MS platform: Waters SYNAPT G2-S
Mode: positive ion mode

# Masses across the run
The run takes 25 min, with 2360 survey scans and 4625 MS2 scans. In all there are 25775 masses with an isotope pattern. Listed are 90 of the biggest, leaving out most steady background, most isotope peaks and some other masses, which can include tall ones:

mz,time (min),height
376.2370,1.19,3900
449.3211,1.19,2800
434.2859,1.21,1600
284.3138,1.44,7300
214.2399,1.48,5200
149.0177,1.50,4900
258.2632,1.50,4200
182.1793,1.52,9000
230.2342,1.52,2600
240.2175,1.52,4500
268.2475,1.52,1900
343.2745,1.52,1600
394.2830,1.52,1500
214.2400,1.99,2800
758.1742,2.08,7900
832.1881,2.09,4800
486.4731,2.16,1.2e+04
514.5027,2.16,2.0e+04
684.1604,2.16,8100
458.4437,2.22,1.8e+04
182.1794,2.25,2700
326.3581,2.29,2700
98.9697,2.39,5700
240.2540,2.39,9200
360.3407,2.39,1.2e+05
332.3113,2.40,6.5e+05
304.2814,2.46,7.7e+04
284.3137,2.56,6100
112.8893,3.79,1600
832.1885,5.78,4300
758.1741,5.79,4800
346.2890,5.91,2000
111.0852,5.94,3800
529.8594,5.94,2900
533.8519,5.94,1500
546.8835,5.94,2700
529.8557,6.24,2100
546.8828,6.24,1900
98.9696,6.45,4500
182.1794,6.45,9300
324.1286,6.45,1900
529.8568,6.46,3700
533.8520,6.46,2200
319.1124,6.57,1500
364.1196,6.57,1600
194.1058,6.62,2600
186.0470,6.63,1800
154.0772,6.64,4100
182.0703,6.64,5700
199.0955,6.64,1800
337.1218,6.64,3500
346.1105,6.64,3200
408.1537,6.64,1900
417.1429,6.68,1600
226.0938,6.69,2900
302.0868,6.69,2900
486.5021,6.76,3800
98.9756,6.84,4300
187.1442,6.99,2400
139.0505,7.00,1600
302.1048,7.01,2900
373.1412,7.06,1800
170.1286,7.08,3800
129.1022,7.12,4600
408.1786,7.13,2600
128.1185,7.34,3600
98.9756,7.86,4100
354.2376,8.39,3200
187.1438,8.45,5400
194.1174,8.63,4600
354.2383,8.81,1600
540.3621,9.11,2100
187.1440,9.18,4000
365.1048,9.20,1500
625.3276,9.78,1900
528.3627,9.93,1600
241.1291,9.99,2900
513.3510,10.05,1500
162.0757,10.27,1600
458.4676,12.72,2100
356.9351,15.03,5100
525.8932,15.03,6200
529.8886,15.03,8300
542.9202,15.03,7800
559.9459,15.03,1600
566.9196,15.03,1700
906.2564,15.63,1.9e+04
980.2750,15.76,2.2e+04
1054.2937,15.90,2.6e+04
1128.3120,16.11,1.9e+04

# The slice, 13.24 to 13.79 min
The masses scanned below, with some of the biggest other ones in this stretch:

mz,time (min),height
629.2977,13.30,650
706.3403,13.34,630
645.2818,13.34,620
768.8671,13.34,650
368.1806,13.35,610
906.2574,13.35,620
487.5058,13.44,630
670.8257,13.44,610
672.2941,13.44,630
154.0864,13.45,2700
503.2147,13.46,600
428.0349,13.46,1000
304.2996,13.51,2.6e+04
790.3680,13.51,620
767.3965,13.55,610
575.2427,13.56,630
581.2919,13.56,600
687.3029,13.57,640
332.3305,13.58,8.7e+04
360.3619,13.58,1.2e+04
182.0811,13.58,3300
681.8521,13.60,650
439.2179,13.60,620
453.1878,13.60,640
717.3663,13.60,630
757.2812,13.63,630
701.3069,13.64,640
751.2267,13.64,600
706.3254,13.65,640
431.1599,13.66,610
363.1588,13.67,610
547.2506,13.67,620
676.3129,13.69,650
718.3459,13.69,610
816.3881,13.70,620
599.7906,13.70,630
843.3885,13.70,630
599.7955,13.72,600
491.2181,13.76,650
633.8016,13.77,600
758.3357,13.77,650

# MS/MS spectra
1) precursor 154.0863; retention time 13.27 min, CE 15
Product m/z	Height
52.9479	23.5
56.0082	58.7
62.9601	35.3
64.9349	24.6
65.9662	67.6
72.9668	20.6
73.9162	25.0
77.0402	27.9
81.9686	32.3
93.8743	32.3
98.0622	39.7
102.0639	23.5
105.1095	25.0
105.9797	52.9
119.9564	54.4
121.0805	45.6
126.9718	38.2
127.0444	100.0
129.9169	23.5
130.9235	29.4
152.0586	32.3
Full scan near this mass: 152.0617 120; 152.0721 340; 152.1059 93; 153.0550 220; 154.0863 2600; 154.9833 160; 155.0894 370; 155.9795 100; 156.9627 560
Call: Tentative composition C8H12NO2+. Possibly formed in the source. Much of the strong signal is not assigned to this ion.

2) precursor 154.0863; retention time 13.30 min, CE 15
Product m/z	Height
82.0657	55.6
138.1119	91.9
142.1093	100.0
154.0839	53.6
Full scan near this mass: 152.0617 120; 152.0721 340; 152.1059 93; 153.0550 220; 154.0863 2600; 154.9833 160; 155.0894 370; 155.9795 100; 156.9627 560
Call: Tentative composition C8H12NO2+. Possibly formed in the source. Much of the strong signal is not assigned to this ion.

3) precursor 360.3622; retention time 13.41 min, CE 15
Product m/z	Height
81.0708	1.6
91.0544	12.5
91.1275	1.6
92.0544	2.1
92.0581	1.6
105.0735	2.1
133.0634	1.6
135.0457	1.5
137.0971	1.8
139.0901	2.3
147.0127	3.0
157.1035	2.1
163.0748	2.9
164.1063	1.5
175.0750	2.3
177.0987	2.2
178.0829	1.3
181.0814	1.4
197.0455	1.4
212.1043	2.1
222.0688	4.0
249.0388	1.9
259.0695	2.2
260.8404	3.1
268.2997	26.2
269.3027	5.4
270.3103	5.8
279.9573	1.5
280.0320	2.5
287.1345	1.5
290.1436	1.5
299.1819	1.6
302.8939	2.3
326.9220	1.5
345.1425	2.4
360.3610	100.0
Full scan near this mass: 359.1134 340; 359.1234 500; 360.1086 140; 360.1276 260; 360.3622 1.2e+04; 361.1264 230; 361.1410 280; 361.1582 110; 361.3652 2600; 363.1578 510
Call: Tentatively Cetalkonium, CCCCCCCCCCCCCCCC[N+](C)(C)Cc1ccccc1 or a related isomer (C25H46N, [M]+). Estimated probability 0.62. Class: Benzene and substituted derivatives.
Peak formulas, by exact mass: 81.0708: C6H9+ | 91.0544: C7H7+ | 268.2997: C18H38N+ (loss of C7H8) | 360.3610: precursor

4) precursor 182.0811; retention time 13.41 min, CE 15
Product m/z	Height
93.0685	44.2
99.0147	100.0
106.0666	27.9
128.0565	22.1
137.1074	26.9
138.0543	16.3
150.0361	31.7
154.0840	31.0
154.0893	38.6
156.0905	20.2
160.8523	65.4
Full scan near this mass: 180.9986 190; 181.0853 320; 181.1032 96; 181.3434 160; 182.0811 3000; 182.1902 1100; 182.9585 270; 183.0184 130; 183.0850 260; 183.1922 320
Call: Tentative composition C9H12NO3+. A better scan would help confirm this. Much of the strong signal is not assigned to this ion.

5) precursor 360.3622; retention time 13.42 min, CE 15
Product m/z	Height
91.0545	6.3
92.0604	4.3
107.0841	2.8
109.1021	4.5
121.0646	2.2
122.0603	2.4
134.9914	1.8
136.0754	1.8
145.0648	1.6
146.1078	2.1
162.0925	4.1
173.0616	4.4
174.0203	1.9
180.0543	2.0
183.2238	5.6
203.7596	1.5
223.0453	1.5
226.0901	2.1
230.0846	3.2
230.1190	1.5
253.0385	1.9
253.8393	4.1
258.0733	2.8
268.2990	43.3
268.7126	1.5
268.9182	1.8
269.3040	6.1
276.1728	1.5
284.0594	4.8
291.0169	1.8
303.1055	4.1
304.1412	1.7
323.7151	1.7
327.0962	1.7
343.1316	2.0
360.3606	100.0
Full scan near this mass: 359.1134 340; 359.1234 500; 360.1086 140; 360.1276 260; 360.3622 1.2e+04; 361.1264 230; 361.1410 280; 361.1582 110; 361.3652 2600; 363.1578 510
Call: Tentatively Cetalkonium, CCCCCCCCCCCCCCCC[N+](C)(C)Cc1ccccc1 or a related isomer (C25H46N, [M]+). Estimated probability 0.62.
Peak formulas, by exact mass: 91.0545: C7H7+ | 107.0841: C8H11+ | 109.1021: C8H13+ | 268.2990: C18H38N+ (loss of C7H8) | 360.3606: precursor

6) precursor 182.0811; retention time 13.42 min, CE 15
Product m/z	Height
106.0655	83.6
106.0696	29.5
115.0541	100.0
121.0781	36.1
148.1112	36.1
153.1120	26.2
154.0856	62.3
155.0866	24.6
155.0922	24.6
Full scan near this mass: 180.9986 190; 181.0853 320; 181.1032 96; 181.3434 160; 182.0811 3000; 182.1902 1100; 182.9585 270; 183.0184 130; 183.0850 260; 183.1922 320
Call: Tentative composition C9H12NO3+.

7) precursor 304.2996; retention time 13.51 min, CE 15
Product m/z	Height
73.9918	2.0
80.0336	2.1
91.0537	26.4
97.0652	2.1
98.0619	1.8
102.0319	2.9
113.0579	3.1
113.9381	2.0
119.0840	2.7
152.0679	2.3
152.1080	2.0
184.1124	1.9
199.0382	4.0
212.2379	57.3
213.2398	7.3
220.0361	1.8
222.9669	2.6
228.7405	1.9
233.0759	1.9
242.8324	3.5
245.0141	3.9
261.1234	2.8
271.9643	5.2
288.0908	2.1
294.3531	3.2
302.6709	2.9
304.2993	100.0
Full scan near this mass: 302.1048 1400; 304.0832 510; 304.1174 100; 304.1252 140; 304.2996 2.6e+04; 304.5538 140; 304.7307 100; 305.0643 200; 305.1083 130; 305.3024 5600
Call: Tentatively Benzododecinium, CCCCCCCCCCCC[N+](C)(C)Cc1ccccc1 or a related isomer (C21H38N, [M]+). Estimated probability 0.62.
Peak formulas, by exact mass: 91.0537: C7H7+ | 119.0840: C9H11+ | 212.2379: C14H30N+ (loss of C7H8) | 304.2993: precursor

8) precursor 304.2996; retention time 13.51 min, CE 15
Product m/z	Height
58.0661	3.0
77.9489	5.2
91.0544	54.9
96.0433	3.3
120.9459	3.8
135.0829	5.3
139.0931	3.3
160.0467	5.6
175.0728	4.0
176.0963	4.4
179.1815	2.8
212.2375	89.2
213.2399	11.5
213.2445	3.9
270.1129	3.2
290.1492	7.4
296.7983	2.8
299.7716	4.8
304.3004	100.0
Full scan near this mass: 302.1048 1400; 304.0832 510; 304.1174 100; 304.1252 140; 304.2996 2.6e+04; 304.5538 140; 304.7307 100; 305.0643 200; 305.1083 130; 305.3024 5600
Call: Tentatively Benzododecinium, CCCCCCCCCCCC[N+](C)(C)Cc1ccccc1 or a related isomer (C21H38N, [M]+). Estimated probability 0.58. Class: Benzene and substituted derivatives. A better scan would help confirm this.
Peak formulas, by exact mass: 91.0544: C7H7+ | 212.2375: C14H30N+ (loss of C7H8) | 304.3004: precursor

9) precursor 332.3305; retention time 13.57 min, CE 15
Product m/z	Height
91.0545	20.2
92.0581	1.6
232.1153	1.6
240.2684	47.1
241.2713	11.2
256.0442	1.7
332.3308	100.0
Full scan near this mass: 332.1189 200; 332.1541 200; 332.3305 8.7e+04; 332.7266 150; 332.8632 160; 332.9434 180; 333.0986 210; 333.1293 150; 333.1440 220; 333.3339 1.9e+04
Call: Benzyl-dimethyl-tetradecylammonium, CCCCCCCCCCCCCC[N+](C)(C)Cc1ccccc1 or a close isomer (C23H42N, [M]+). Estimated probability 0.90. Class: Benzene and substituted derivatives. A better scan would help confirm this.
Peak formulas, by exact mass: 91.0545: C7H7+ | 240.2684: C16H34N+ (loss of C7H8) | 332.3308: precursor

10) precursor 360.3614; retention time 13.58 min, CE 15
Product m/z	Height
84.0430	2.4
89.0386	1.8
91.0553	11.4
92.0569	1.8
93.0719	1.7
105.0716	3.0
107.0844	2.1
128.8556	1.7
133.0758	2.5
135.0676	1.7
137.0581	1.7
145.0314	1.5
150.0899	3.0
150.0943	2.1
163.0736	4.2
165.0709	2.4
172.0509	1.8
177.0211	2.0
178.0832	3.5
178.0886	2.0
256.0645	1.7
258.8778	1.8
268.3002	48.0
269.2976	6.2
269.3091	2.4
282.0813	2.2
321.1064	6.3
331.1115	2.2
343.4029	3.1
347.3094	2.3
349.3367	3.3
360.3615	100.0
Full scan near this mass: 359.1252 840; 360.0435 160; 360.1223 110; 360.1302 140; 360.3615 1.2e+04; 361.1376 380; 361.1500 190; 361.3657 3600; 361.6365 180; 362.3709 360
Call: Tentatively Cetalkonium, CCCCCCCCCCCCCCCC[N+](C)(C)Cc1ccccc1 or a related isomer (C25H46N, [M]+). Estimated probability 0.62.
Peak formulas, by exact mass: 91.0553: C7H7+ | 107.0844: C8H11+ | 268.3002: C18H38N+ (loss of C7H8) | 360.3615: precursor

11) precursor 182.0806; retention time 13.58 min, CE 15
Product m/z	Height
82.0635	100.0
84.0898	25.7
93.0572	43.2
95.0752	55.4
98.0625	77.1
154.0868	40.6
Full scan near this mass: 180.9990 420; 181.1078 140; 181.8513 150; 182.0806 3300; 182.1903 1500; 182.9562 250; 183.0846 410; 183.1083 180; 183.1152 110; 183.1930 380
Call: Tentative composition C9H12NO3+. Estimated probability 0.65.
Peak formulas, by exact mass: 82.0635: C5H8N+ | 154.0868: C8H12NO2+ (loss of CO)

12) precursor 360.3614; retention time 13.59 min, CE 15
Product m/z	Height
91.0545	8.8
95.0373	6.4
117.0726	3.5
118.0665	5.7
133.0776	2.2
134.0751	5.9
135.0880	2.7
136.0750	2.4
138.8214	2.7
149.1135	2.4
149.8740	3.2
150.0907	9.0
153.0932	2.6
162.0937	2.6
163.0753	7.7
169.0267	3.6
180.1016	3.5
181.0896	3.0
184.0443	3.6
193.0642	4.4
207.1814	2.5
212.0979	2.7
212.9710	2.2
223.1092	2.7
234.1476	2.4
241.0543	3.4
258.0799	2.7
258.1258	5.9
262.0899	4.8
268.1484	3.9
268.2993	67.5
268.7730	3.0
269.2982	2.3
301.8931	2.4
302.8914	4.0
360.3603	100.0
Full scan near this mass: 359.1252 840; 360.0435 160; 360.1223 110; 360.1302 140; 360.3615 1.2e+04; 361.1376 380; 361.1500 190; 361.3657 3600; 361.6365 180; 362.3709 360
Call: Tentatively Cetalkonium, CCCCCCCCCCCCCCCC[N+](C)(C)Cc1ccccc1 or a related isomer (C25H46N, [M]+). Estimated probability 0.62.
Peak formulas, by exact mass: 91.0545: C7H7+ | 268.2993: C18H38N+ (loss of C7H8) | 360.3603: precursor

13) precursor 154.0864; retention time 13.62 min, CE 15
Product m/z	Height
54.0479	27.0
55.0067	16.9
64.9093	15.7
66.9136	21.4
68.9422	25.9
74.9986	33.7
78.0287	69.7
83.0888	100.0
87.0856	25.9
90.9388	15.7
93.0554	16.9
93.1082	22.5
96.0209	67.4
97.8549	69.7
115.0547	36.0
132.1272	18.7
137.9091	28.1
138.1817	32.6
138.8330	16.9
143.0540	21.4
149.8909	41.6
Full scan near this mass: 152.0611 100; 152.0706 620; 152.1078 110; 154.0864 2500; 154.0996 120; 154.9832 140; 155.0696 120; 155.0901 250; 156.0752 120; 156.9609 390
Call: Tentative composition C8H12NO2+. A better scan would help confirm this. Much of the strong signal is not assigned to this ion.

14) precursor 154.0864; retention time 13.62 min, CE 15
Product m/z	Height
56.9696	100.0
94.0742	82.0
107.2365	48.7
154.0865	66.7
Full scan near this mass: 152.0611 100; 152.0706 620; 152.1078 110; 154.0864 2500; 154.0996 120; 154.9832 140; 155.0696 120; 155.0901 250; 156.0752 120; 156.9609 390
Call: Tentative composition C8H12NO2+. A better scan would help confirm this. Much of the strong signal is not assigned to this ion.

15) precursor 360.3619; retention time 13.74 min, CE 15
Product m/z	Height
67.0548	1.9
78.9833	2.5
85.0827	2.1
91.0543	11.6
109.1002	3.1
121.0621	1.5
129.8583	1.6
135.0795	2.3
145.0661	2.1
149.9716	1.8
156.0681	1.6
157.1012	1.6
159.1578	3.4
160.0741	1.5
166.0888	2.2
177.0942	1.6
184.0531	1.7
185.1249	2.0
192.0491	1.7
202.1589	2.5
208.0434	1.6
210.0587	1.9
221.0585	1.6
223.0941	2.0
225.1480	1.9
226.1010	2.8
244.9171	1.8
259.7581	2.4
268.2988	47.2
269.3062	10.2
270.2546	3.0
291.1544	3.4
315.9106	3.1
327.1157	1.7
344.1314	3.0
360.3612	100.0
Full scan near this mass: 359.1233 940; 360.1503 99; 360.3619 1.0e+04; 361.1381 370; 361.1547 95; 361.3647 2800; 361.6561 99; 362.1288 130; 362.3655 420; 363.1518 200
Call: Tentatively Cetalkonium, CCCCCCCCCCCCCCCC[N+](C)(C)Cc1ccccc1 or a related isomer (C25H46N, [M]+). Estimated probability 0.62.
Peak formulas, by exact mass: 67.0548: C5H7+ | 91.0543: C7H7+ | 109.1002: C8H13+ | 268.2988: C18H38N+ (loss of C7H8) | 360.3612: precursor

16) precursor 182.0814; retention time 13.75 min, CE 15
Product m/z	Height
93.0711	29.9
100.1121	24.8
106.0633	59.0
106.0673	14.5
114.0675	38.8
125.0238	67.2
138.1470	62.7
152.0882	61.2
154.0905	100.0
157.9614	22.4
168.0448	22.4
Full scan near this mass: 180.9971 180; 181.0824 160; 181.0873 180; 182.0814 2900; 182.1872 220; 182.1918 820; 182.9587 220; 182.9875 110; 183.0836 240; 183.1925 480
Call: Tentative composition C9H12NO3+. A better scan would help confirm this.

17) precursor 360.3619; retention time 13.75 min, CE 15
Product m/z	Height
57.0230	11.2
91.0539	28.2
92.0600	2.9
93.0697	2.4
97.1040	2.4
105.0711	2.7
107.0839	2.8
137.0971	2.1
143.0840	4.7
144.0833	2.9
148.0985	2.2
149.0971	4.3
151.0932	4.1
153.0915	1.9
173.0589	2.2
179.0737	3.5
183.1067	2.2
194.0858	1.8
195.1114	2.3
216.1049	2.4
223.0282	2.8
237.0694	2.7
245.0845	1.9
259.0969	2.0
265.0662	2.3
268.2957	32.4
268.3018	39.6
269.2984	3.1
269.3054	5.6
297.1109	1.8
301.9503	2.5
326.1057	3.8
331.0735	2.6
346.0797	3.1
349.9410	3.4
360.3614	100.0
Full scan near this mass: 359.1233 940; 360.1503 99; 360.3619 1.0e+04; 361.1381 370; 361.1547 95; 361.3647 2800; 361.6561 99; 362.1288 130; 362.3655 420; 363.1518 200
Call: Tentatively Cetalkonium, CCCCCCCCCCCCCCCC[N+](C)(C)Cc1ccccc1 or a related isomer (C25H46N, [M]+). Estimated probability 0.62.
Peak formulas, by exact mass: 91.0539: C7H7+ | 93.0697: C7H9+ | 105.0711: C8H9+ | 107.0839: C8H11+ | 268.2957: C18H38N+ (loss of C7H8) | 268.3018: C18H38N+ (loss of C7H8) | 360.3614: precursor

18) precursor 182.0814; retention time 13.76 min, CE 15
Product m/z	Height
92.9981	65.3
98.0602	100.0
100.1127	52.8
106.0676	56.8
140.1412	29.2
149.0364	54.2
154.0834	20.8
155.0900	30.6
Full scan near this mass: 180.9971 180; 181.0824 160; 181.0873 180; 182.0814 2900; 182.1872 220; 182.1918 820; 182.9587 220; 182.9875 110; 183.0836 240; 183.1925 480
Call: Tentative composition C9H12NO3+. A better scan would help confirm this. Much of the strong signal is not assigned to this ion.

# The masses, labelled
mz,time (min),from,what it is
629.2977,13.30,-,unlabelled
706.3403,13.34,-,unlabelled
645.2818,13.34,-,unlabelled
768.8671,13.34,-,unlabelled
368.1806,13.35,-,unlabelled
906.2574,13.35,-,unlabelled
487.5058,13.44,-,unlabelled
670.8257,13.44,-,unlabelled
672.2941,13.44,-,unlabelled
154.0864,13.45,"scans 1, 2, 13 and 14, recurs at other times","tentatively C8H12NO2+ (the spectrum may be mixed) (perhaps background, or a peak's tail)"
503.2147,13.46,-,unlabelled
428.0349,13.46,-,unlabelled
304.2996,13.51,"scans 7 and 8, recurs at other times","tentatively Benzododecinium or an isomer, C21H38N [M]+, usually a lab contaminant (perhaps background, or a peak's tail)"
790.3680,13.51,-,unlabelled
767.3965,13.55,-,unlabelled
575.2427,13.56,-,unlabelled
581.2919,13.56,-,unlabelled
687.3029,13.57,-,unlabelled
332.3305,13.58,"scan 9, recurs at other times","likely Benzyl-dimethyl-tetradecylammonium or an isomer, C23H42N [M]+, usually a lab contaminant (perhaps background, or a peak's tail)"
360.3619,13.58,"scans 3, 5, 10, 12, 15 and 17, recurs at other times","tentatively Cetalkonium or an isomer, C25H46N [M]+, usually a lab contaminant (perhaps background, or a peak's tail)"
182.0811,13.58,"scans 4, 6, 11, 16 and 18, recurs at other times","tentatively C9H12NO3+ (the spectrum may be mixed) (perhaps background, or a peak's tail)"
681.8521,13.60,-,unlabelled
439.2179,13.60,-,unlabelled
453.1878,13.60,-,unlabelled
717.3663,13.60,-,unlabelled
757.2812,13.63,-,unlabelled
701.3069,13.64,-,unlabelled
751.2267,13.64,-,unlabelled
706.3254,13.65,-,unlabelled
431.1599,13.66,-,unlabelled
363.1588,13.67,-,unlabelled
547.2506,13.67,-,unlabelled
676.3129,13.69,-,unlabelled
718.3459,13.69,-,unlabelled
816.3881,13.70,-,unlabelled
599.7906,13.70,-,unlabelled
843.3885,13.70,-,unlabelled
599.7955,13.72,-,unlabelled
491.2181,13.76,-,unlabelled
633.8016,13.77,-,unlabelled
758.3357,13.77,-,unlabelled